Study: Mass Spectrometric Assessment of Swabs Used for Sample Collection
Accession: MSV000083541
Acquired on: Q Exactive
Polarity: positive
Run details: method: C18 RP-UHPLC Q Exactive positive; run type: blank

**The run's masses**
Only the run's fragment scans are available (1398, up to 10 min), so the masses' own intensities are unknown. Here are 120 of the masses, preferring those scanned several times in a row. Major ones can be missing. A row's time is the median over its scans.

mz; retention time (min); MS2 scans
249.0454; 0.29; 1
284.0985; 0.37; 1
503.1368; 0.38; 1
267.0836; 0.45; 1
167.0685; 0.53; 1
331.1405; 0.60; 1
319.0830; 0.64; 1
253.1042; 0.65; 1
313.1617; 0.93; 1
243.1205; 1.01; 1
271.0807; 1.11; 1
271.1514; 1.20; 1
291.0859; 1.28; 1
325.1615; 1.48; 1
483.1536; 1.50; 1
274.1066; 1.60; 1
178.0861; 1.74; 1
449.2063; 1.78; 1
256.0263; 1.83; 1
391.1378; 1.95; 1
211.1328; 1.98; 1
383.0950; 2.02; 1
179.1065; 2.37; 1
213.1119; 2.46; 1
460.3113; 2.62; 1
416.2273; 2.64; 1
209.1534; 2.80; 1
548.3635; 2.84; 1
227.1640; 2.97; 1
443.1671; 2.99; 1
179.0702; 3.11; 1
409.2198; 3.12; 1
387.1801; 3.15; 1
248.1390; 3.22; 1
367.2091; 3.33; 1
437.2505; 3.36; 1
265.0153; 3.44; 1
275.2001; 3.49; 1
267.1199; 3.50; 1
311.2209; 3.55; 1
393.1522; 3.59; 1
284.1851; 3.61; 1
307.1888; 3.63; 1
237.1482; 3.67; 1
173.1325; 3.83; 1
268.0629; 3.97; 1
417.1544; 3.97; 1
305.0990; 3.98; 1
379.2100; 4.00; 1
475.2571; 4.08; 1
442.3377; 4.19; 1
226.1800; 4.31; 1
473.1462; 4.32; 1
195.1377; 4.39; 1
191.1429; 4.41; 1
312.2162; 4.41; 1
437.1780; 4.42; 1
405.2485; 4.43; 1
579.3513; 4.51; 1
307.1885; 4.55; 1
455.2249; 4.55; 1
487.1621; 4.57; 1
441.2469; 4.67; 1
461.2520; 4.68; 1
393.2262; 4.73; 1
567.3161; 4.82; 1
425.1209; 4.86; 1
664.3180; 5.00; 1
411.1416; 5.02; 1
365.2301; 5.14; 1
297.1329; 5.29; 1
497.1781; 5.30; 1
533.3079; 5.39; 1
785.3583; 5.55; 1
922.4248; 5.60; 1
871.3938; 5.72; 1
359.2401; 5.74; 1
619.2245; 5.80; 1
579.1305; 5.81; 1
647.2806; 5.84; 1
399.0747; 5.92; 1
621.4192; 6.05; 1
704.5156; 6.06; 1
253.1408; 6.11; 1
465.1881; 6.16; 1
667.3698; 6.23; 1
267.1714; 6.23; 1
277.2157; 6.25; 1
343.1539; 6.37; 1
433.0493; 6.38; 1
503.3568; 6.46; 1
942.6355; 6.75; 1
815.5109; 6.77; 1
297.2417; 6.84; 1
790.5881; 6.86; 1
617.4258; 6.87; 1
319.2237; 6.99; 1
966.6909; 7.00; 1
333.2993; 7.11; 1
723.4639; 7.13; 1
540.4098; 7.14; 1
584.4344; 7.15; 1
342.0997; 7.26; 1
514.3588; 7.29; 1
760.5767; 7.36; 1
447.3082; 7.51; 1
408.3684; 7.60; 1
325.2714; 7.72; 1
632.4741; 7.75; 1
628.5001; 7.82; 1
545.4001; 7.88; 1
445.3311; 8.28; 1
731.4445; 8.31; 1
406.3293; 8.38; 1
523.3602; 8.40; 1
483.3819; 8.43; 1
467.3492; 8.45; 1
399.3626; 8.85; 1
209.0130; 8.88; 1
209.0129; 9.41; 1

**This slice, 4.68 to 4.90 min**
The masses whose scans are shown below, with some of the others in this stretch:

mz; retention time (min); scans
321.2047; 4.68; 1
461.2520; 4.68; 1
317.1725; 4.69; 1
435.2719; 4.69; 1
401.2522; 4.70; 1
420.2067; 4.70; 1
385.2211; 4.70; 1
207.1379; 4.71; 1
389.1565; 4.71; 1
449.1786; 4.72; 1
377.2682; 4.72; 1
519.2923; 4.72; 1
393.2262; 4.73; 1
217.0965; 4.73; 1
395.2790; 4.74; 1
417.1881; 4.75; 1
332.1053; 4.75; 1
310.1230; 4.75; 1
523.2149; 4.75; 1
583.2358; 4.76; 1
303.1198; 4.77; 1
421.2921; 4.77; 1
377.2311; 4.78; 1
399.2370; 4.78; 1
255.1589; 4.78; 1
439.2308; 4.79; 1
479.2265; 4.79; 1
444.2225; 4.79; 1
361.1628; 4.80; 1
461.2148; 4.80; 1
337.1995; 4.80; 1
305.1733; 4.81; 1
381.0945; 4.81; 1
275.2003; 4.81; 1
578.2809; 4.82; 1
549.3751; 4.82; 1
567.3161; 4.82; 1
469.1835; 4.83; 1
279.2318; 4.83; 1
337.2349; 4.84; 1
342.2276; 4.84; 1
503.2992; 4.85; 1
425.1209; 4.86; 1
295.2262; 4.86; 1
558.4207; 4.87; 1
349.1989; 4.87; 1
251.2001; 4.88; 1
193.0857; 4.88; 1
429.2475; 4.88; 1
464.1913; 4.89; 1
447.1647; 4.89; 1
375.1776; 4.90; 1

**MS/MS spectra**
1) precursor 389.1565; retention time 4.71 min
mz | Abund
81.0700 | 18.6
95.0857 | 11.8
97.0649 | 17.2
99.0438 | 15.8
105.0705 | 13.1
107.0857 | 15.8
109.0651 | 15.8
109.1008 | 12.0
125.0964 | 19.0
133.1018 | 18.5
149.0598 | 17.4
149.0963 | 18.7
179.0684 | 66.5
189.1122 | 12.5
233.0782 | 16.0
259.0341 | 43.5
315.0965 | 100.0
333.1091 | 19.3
Ion C19H26NaO7+, likely [M+Na]+ of C19H26O7; structure open. A better scan would help confirm this. (p = 0.77).
Assigned peaks:
  233.0782 C11H14NaO4+ (loss of C8H12O3)
  189.1122 C9H17O4+
  179.0684 C8H12NaO3+
  149.0963 C10H13O+
  149.0598 C9H9O2+
  133.1018 C10H13+
  125.0964 C8H13O+
  109.1008 C8H13+
  109.0651 C7H9O+
  107.0857 C8H11+
  105.0705 C8H9+
  99.0438 C5H7O2+
  97.0649 C6H9O+
  95.0857 C7H11+
  81.0700 C6H9+

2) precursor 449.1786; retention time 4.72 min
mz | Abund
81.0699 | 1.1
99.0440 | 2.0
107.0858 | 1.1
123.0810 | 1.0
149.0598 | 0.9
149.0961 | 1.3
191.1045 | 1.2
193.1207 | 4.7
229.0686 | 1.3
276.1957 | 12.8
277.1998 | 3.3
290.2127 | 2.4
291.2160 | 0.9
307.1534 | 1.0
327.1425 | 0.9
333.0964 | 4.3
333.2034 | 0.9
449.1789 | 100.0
Ion formula probably C21H30NaO9+. A better scan would help confirm this.

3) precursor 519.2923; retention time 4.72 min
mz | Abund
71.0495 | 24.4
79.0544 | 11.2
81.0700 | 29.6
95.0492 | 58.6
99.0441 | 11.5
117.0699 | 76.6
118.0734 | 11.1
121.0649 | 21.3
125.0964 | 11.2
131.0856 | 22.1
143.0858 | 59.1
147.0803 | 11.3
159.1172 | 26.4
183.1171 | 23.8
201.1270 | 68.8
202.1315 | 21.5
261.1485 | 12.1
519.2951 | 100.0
Ion formula probably C27H44NaO8+. A better scan would help confirm this. (p = 0.74).
Assigned peaks:
  519.2951 C27H44NaO8+ precursor
  261.1485 C16H21O3+
  201.1270 C14H17O+
  183.1171 C14H15+
  159.1172 C12H15+
  147.0803 C10H11O+
  143.0858 C11H11+
  131.0856 C10H11+
  125.0964 C8H13O+
  121.0649 C8H9O+
  117.0699 C9H9+
  99.0441 C5H7O2+
  95.0492 C6H7O+
  81.0700 C6H9+
  79.0544 C6H7+
  71.0495 C4H7O+

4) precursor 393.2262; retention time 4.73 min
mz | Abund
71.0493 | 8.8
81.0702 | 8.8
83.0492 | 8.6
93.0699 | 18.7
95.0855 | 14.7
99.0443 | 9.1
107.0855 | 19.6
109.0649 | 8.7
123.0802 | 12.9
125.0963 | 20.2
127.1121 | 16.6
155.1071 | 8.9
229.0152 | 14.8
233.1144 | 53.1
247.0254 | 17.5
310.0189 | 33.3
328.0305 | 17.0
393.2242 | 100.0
Ion C20H34NaO6+, likely [M+Na]+ of C20H34O6; structure open. (p = 0.82).
Assigned peaks:
  393.2242 C20H34NaO6+ precursor
  233.1144 C12H18NaO3+ (loss of C8H16O3)
  155.1071 C9H15O2+
  127.1121 C8H15O+
  125.0963 C8H13O+
  123.0802 C8H11O+
  109.0649 C7H9O+
  107.0855 C8H11+
  99.0443 C5H7O2+
  95.0855 C7H11+
  93.0699 C7H9+
  83.0492 C5H7O+
  81.0702 C6H9+
  71.0493 C4H7O+

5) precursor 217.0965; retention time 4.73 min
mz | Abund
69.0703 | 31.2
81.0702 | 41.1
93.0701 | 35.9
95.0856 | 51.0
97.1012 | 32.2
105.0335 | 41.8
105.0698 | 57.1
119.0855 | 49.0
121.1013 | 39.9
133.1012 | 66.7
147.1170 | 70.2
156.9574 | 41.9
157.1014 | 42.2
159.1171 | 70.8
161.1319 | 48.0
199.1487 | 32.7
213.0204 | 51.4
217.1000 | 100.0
Small ions: 133.1012 C10H13+, 121.1013 C9H13+, 119.0855 C9H11+, 105.0698 C8H9+, 97.1012 C7H13+, 95.0856 C7H11+, 93.0701 C7H9+, 81.0702 C6H9+, 69.0703 C5H9+.

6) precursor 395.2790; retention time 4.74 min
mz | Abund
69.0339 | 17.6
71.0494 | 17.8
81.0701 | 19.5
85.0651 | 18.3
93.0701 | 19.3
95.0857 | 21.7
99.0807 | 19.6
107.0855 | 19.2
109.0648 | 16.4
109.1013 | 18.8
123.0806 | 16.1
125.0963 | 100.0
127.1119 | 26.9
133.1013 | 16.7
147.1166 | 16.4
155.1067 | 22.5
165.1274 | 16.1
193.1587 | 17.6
The ion is C23H39O5+. A better scan would help confirm this. (p = 0.96).
Assigned peaks:
  193.1587 C13H21O+
  165.1274 C11H17O+
  155.1067 C9H15O2+
  147.1166 C11H15+
  133.1013 C10H13+
  127.1119 C8H15O+
  125.0963 C8H13O+
  123.0806 C8H11O+
  109.1013 C8H13+
  109.0648 C7H9O+
  107.0855 C8H11+
  99.0807 C6H11O+
  95.0857 C7H11+
  93.0701 C7H9+
  85.0651 C5H9O+
  81.0701 C6H9+
  71.0494 C4H7O+
  69.0339 C4H5O+

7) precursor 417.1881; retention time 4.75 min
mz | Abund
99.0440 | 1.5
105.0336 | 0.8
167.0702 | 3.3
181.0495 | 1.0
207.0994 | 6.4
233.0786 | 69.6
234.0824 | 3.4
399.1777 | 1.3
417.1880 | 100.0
Ion formula probably C21H30NaO7+. (p = 0.82).
Assigned peaks:
  417.1880 C21H30NaO7+ precursor
  233.0786 C11H14NaO4+ (loss of C10H16O3)
  207.0994 C10H16NaO3+
  167.0702 C9H11O3+

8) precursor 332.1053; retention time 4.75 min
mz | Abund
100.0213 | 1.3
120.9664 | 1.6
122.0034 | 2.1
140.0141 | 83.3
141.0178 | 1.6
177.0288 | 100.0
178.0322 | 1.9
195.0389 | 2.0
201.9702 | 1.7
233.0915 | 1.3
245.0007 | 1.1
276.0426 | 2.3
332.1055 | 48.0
Ion formula probably C12H24NNaO4PS+. (p = 0.52).
Assigned peaks:
  332.1055 C12H24NNaO4PS+ precursor
  177.0288 C4H11NaO4P+ (loss of C8H13NS)

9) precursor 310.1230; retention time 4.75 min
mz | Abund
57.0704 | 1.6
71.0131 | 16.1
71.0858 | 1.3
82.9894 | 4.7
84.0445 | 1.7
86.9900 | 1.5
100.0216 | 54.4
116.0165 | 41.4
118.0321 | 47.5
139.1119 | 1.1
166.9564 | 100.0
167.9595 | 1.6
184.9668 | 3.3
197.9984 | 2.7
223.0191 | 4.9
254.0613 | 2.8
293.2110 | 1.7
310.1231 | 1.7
Ion C12H25NO4PS+, likely [M+H]+ of C12H24NO4PS; structure open. (p = 0.82).
Assigned peaks:
  310.1231 C12H25NO4PS+ precursor
  223.0191 C7H12O4PS+ (loss of C5H13N)
  166.9564 C3H4O4PS+ (loss of C9H21N)
  118.0321 C4H8NOS+ (loss of C8H17O3P)
  116.0165 C4H6NOS+ (loss of C8H19O3P)
  100.0216 C4H6NS+
  82.9894 H4O3P+

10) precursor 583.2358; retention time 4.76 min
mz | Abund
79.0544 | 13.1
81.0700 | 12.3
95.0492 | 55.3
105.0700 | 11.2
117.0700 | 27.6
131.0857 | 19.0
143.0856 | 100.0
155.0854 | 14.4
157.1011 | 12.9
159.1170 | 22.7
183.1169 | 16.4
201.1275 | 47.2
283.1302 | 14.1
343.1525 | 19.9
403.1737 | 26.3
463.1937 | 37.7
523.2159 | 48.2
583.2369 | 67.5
Ion formula probably C26H40NaO13+. (p = 0.74).
Assigned peaks:
  583.2369 C26H40NaO13+ precursor
  523.2159 C24H36NaO11+ (loss of C2H4O2)
  463.1937 C22H32NaO9+ (loss of C4H8O4)
  403.1737 C20H28NaO7+ (loss of C6H12O6)
  343.1525 C18H24NaO5+
  283.1302 C16H20NaO3+
  201.1275 C14H17O+
  183.1169 C14H15+
  159.1170 C12H15+
  157.1011 C12H13+
  155.0854 C12H11+
  143.0856 C11H11+
  131.0857 C10H11+
  117.0700 C9H9+
  105.0700 C8H9+
  95.0492 C6H7O+
  81.0700 C6H9+
  79.0544 C6H7+

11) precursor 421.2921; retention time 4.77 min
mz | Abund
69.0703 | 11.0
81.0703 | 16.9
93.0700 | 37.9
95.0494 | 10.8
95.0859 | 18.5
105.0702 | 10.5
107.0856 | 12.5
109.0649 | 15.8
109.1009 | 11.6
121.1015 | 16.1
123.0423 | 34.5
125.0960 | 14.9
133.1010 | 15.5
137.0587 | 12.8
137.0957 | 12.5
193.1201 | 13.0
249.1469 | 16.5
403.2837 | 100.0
Ranked ion formulas (unconfirmed): C23H42NaO5+, score 0.42. Small ions: 133.1010 C10H13+, 125.0960 C8H13O+, 121.1015 C9H13+, 109.1009 C8H13+, 109.0649 C7H9O+, 107.0856 C8H11+, 105.0702 C8H9+, 95.0859 C7H11+, 95.0494 C6H7O+, 93.0700 C7H9+, 81.0703 C6H9+, 69.0703 C5H9+.

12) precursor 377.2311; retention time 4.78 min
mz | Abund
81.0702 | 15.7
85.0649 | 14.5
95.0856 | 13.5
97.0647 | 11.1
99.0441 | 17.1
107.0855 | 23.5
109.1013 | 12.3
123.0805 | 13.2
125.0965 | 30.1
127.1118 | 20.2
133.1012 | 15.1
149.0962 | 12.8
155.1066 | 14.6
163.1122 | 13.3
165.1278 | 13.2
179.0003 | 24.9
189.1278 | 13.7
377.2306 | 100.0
Ion formula probably C22H33O5+. (p = 0.84).
Assigned peaks:
  377.2306 C22H33O5+ precursor
  189.1278 C13H17O+ (loss of C9H16O4)
  165.1278 C11H17O+
  163.1122 C11H15O+
  155.1066 C9H15O2+
  149.0962 C10H13O+
  133.1012 C10H13+
  127.1118 C8H15O+
  125.0965 C8H13O+
  123.0805 C8H11O+
  109.1013 C8H13+
  107.0855 C8H11+
  99.0441 C5H7O2+
  97.0647 C6H9O+
  95.0856 C7H11+
  85.0649 C5H9O+
  81.0702 C6H9+

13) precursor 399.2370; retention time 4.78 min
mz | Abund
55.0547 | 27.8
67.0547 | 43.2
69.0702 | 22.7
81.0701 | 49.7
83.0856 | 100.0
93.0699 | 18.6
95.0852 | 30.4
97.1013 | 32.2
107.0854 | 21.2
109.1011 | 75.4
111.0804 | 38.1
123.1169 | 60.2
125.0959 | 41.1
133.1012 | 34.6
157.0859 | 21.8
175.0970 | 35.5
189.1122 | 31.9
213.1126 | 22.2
Ion C21H35O7+, likely [M+H]+ of C21H34O7; structure open. A better scan would help confirm this. (p = 0.80).
Assigned peaks:
  213.1126 C11H17O4+ (loss of C10H18O3)
  189.1122 C9H17O4+
  175.0970 C8H15O4+
  157.0859 C8H13O3+
  133.1012 C10H13+
  125.0959 C8H13O+
  123.1169 C9H15+
  111.0804 C7H11O+
  109.1011 C8H13+
  107.0854 C8H11+
  97.1013 C7H13+
  95.0852 C7H11+
  93.0699 C7H9+
  83.0856 C6H11+
  81.0701 C6H9+
  69.0702 C5H9+
  67.0547 C5H7+
  55.0547 C4H7+

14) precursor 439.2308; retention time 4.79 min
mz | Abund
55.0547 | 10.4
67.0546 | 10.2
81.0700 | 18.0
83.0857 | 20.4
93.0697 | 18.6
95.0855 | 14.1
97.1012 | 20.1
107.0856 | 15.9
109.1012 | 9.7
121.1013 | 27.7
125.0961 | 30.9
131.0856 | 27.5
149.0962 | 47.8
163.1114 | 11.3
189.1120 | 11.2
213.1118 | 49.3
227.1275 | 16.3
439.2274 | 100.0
Ranked ion formulas (unconfirmed): C23H35O8+, score 0.32. Small ions: 149.0962 C10H13O+, 131.0856 C10H11+, 125.0961 C8H13O+, 121.1013 C9H13+, 109.1012 C8H13+, 107.0856 C8H11+, 97.1012 C7H13+, 95.0855 C7H11+, 93.0697 C7H9+, 83.0857 C6H11+, 81.0700 C6H9+, 67.0546 C5H7+, 55.0547 C4H7+.

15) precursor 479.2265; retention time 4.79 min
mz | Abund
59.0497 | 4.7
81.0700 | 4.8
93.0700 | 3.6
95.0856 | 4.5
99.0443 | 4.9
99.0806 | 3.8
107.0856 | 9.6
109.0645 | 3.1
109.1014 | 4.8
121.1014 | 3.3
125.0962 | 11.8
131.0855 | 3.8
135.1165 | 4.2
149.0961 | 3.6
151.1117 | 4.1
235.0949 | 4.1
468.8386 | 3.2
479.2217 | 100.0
Small ions: 151.1117 C10H15O+, 149.0961 C10H13O+, 135.1165 C10H15+, 131.0855 C10H11+, 125.0962 C8H13O+, 121.1014 C9H13+, 109.1014 C8H13+, 107.0856 C8H11+, 99.0806 C6H11O+, 99.0443 C5H7O2+, 95.0856 C7H11+, 93.0700 C7H9+, 81.0700 C6H9+, 59.0497 C3H7O+.

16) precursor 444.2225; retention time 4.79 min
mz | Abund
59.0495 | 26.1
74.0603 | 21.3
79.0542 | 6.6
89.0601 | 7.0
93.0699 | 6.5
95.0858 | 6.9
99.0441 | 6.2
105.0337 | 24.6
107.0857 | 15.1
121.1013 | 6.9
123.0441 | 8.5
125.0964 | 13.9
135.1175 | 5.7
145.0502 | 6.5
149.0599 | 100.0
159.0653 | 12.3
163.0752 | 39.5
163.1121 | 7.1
Ion formula probably C21H34NO9+. A better scan would help confirm this. (p = 0.84).
Assigned peaks:
  163.1121 C11H15O+
  163.0752 C10H11O2+
  159.0653 C7H11O4+
  149.0599 C9H9O2+
  145.0502 C6H9O4+
  135.1175 C10H15+
  125.0964 C8H13O+
  123.0441 C7H7O2+
  121.1013 C9H13+
  107.0857 C8H11+
  105.0337 C7H5O+
  99.0441 C5H7O2+
  95.0858 C7H11+
  93.0699 C7H9+
  89.0601 C4H9O2+
  79.0542 C6H7+
  59.0495 C3H7O+

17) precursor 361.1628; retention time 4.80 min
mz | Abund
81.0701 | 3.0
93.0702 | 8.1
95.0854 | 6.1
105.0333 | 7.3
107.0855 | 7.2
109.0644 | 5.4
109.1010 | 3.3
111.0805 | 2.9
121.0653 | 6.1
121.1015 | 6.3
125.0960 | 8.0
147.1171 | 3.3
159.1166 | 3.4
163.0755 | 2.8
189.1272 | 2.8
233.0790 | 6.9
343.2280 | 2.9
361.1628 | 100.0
Ion C18H26NaO6+, likely [M+Na]+ of C18H26O6; structure open. A better scan would help confirm this. (p = 0.76).
Assigned peaks:
  361.1628 C18H26NaO6+ precursor
  233.0790 C11H14NaO4+ (loss of C7H12O2)
  189.1272 C13H17O+ (loss of C5H9NaO5)
  163.0755 C10H11O2+ (loss of C8H15NaO4)
  159.1166 C12H15+
  147.1171 C11H15+
  125.0960 C8H13O+
  121.1015 C9H13+
  121.0653 C8H9O+
  111.0805 C7H11O+
  109.1010 C8H13+
  109.0644 C7H9O+
  107.0855 C8H11+
  105.0333 C7H5O+
  95.0854 C7H11+
  93.0702 C7H9+
  81.0701 C6H9+

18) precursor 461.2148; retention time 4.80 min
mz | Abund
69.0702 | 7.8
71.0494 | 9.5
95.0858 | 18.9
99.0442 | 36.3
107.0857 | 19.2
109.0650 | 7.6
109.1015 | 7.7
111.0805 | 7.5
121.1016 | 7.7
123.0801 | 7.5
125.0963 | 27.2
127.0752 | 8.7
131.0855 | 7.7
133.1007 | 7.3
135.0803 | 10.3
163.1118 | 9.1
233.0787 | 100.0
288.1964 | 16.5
Ion formula probably C25H33O8+. Another ion of the same compound would help confirm this.

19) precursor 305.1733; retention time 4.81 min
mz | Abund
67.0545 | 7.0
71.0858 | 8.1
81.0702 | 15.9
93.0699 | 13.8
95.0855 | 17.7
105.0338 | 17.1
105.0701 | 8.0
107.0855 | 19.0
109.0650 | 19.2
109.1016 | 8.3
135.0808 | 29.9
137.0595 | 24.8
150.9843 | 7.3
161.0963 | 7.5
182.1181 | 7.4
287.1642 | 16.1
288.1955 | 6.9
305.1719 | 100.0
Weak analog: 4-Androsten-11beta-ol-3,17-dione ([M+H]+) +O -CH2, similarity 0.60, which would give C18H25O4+. Ranked ion formulas (unconfirmed): C18H25O4+, score 0.79; C13H26ClN4O2+, score 0.16. Assuming C18H25O4+: assigned product ions: 287.1642 C18H23O3+, 161.0963 C11H13O+, 137.0595 C8H9O2+, 135.0808 C9H11O+, 109.1016 C8H13+, 109.0650 C7H9O+, 107.0855 C8H11+, 105.0701 C8H9+, 105.0338 C7H5O+, 95.0855 C7H11+, 93.0699 C7H9+, 81.0702 C6H9+, 71.0858 C5H11+, 67.0545 C5H7+. Precursor loses H2O to 287.1642.

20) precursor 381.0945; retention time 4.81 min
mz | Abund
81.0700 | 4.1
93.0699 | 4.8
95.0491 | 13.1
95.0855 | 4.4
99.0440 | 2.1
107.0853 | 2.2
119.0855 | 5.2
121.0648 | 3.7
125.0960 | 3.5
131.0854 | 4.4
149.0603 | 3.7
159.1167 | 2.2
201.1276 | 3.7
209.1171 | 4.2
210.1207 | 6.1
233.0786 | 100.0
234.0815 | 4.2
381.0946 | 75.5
Ranked ion formulas (unconfirmed): C14H22O10P+, score 0.57; C19H18NaO7+, score 0.26. Assuming C14H22O10P+: assigned ions: 233.0786 C6H18O7P+, 209.1171 C12H17O3+, 131.0854 C10H11+, 119.0855 C9H11+, 95.0855 C7H11+, 95.0491 C6H7O+, 93.0699 C7H9+, 81.0700 C6H9+.

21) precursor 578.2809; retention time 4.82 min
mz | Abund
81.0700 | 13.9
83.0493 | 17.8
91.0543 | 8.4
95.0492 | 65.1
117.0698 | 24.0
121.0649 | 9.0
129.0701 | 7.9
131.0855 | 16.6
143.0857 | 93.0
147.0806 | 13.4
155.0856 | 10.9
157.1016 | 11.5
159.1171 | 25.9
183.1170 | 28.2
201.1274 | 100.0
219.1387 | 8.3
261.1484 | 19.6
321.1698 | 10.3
Ion C26H44NO13+, likely [M+NH4]+ of C26H40O13; structure open. (p = 0.88).
Assigned peaks:
  321.1698 C18H25O5+
  261.1484 C16H21O3+
  219.1387 C14H19O2+
  201.1274 C14H17O+
  183.1170 C14H15+
  159.1171 C12H15+
  157.1016 C12H13+
  155.0856 C12H11+
  147.0806 C10H11O+
  143.0857 C11H11+
  131.0855 C10H11+
  129.0701 C10H9+
  121.0649 C8H9O+
  117.0698 C9H9+
  95.0492 C6H7O+
  91.0543 C7H7+
  83.0493 C5H7O+
  81.0700 C6H9+

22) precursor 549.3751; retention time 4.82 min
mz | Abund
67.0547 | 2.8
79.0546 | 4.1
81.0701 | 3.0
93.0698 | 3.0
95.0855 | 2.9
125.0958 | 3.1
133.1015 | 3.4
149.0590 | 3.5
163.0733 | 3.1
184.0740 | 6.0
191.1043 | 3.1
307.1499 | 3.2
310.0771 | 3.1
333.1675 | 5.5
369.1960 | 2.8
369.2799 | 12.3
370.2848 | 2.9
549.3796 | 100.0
Small ions: 133.1015 C10H13+, 95.0855 C7H11+, 93.0698 C7H9+, 81.0701 C6H9+, 79.0546 C6H7+, 67.0547 C5H7+.

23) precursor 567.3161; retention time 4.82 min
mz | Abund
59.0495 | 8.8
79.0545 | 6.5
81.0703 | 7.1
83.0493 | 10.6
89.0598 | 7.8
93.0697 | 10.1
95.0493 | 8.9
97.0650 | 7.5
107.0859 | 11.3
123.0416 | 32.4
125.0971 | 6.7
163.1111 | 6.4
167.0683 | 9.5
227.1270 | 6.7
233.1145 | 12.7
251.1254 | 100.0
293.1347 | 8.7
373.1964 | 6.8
Ion formula probably C28H48NaO10+. (p = 0.51).
Assigned peaks:
  251.1254 C12H20NaO4+
  233.1145 C12H18NaO3+
  227.1270 C12H19O4+
  167.0683 C7H12NaO3+
  163.1111 C11H15O+
  125.0971 C8H13O+
  123.0416 C5H8NaO2+
  107.0859 C8H11+
  97.0650 C6H9O+
  95.0493 C6H7O+
  93.0697 C7H9+
  89.0598 C4H9O2+
  83.0493 C5H7O+
  81.0703 C6H9+
  79.0545 C6H7+
  59.0495 C3H7O+

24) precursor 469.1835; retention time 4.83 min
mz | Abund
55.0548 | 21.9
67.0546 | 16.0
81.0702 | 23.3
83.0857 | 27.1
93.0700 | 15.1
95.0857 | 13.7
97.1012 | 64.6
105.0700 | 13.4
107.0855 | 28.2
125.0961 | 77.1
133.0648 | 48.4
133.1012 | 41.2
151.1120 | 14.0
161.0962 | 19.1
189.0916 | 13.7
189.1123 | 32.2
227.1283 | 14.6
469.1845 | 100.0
Ion formula probably C24H30NaO8+. A better scan would help confirm this. (p = 0.82).
Assigned peaks:
  469.1845 C24H30NaO8+ precursor
  227.1283 C12H19O4+
  189.1123 C9H17O4+
  189.0916 C12H13O2+
  161.0962 C11H13O+
  151.1120 C10H15O+
  133.1012 C10H13+
  133.0648 C9H9O+
  125.0961 C8H13O+
  107.0855 C8H11+
  105.0700 C8H9+
  97.1012 C7H13+
  95.0857 C7H11+
  93.0700 C7H9+
  83.0857 C6H11+
  81.0702 C6H9+
  67.0546 C5H7+
  55.0548 C4H7+

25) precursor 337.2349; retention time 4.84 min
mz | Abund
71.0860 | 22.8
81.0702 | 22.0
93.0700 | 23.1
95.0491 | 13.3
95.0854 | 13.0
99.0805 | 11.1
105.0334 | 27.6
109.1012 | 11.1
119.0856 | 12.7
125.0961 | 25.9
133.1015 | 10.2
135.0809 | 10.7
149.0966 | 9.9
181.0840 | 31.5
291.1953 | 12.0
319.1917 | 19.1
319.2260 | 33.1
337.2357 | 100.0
Ion formula probably C18H34NaO4+. This spectrum alone may not be enough to confirm it. (p = 0.62).
Assigned peaks:
  337.2357 C18H34NaO4+ precursor
  319.2260 C18H32NaO3+ (loss of H2O)
  181.0840 C8H14NaO3+ (loss of C10H20O)
  149.0966 C10H13O+
  135.0809 C9H11O+
  133.1015 C10H13+
  125.0961 C8H13O+
  119.0856 C9H11+
  109.1012 C8H13+
  105.0334 C7H5O+
  99.0805 C6H11O+
  95.0854 C7H11+
  95.0491 C6H7O+
  93.0700 C7H9+
  81.0702 C6H9+
  71.0860 C5H11+

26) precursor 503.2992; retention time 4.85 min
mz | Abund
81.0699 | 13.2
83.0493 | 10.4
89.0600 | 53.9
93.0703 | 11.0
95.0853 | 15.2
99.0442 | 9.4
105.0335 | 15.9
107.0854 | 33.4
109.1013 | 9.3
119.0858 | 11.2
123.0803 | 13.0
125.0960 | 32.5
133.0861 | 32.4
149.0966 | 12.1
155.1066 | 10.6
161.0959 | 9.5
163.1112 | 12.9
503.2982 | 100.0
Ion formula probably C29H43O7+. (p = 0.60).
Assigned peaks:
  503.2982 C29H43O7+ precursor
  163.1112 C11H15O+
  161.0959 C11H13O+
  155.1066 C9H15O2+
  149.0966 C10H13O+
  125.0960 C8H13O+
  123.0803 C8H11O+
  119.0858 C9H11+
  109.1013 C8H13+
  107.0854 C8H11+
  105.0335 C7H5O+
  99.0442 C5H7O2+
  95.0853 C7H11+
  93.0703 C7H9+
  83.0493 C5H7O+
  81.0699 C6H9+

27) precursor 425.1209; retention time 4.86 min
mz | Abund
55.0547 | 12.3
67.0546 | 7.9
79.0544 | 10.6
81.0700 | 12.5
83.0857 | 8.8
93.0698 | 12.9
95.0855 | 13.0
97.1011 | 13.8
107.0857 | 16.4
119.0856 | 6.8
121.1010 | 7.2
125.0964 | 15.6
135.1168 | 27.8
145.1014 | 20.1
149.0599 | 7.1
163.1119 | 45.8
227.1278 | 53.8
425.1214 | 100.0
Ranked ion formulas (unconfirmed): C16H26O11P+, score 0.39; C23H21O8+, score 0.17; C21H22NaO8+, score 0.11. Small ions: 163.1119 C11H15O+, 145.1014 C11H13+, 135.1168 C10H15+, 125.0964 C8H13O+, 121.1010 C9H13+, 119.0856 C9H11+, 107.0857 C8H11+, 97.1011 C7H13+, 95.0855 C7H11+, 93.0698 C7H9+, 83.0857 C6H11+, 81.0700 C6H9+, 79.0544 C6H7+, 67.0546 C5H7+, 55.0547 C4H7+.

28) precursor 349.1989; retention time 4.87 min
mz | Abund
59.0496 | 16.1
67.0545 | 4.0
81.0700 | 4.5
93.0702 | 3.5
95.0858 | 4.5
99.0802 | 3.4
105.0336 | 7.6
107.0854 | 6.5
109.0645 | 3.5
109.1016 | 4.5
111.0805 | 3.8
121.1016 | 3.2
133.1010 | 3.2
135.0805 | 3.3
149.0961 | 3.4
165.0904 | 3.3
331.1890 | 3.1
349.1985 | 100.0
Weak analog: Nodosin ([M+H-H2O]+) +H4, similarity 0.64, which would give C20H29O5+. Ranked ion formulas (unconfirmed): C18H30NaO5+, score 0.23. Precursor loses H2O to 331.1890. Small ions: 149.0961 C10H13O+, 135.0805 C9H11O+, 133.1010 C10H13+, 121.1016 C9H13+, 111.0805 C7H11O+, 109.1016 C8H13+, 107.0854 C8H11+, 95.0858 C7H11+, 93.0702 C7H9+, 81.0700 C6H9+, 67.0545 C5H7+, 59.0496 C3H7O+.

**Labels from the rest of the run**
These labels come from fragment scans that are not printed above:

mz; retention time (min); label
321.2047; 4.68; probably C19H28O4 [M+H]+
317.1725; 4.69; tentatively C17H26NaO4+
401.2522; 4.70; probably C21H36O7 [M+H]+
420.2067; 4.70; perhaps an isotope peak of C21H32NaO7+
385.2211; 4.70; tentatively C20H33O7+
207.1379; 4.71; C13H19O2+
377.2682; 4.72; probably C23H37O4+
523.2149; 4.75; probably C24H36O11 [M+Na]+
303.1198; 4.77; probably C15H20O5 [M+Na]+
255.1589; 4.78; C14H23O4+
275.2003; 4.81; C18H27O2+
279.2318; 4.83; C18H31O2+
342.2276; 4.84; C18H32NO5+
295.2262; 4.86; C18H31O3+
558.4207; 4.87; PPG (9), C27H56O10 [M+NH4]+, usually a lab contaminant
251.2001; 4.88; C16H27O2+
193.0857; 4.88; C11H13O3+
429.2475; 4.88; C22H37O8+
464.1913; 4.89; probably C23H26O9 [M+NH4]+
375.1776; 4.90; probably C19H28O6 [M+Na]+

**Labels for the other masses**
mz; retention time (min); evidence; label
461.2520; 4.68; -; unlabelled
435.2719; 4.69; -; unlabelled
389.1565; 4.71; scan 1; probably C19H26O7 [M+Na]+
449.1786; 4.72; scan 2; tentatively C21H30NaO9+
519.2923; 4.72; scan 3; tentatively C27H44NaO8+
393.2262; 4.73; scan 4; probably C20H34O6 [M+Na]+
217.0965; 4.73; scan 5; unlabelled
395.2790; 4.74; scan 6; probably C23H39O5+
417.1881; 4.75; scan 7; tentatively C21H30NaO7+
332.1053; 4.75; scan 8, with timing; probably [M+Na]+ of the molecule that gives 310.1230 (C12H24NO4PS)
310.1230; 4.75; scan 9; probably C12H24NO4PS [M+H]+
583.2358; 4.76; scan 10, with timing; probably [M+Na]+ of the molecule that gives 578.2809 (C26H40O13)
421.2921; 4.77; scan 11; unlabelled
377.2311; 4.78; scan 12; tentatively C22H33O5+
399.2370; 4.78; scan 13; probably C21H34O7 [M+H]+
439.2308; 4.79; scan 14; unlabelled
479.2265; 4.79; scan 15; unlabelled
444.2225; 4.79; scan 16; tentatively C21H34NO9+
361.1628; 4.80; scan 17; probably C18H26O6 [M+Na]+
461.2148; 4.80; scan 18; tentatively C25H33O8+
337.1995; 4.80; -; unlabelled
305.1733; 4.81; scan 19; unlabelled
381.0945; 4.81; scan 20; unlabelled
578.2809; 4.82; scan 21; probably C26H40O13 [M+NH4]+
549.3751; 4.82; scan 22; unlabelled
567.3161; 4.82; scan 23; tentatively C28H48NaO10+
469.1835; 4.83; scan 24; tentatively C24H30NaO8+
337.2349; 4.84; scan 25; tentatively C18H34NaO4+
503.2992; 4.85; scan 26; tentatively C29H43O7+
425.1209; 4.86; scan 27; unlabelled
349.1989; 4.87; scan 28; unlabelled
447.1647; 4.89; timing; probably [M+H]+ of the molecule that gives 464.1913 (C23H26O9)

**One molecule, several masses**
- At 4.75 min, 2 masses probably come from one molecule, C12H24NO4PS: 310.1230 [M+H]+ and 332.1053 [M+Na]+.
- At 4.82 min, 2 masses probably come from one molecule, C26H40O13: 578.2809 [M+NH4]+ and 583.2358 [M+Na]+.
- At 4.89 min, 2 masses probably come from one molecule, C23H26O9: 464.1913 [M+NH4]+ and 447.1647 [M+H]+.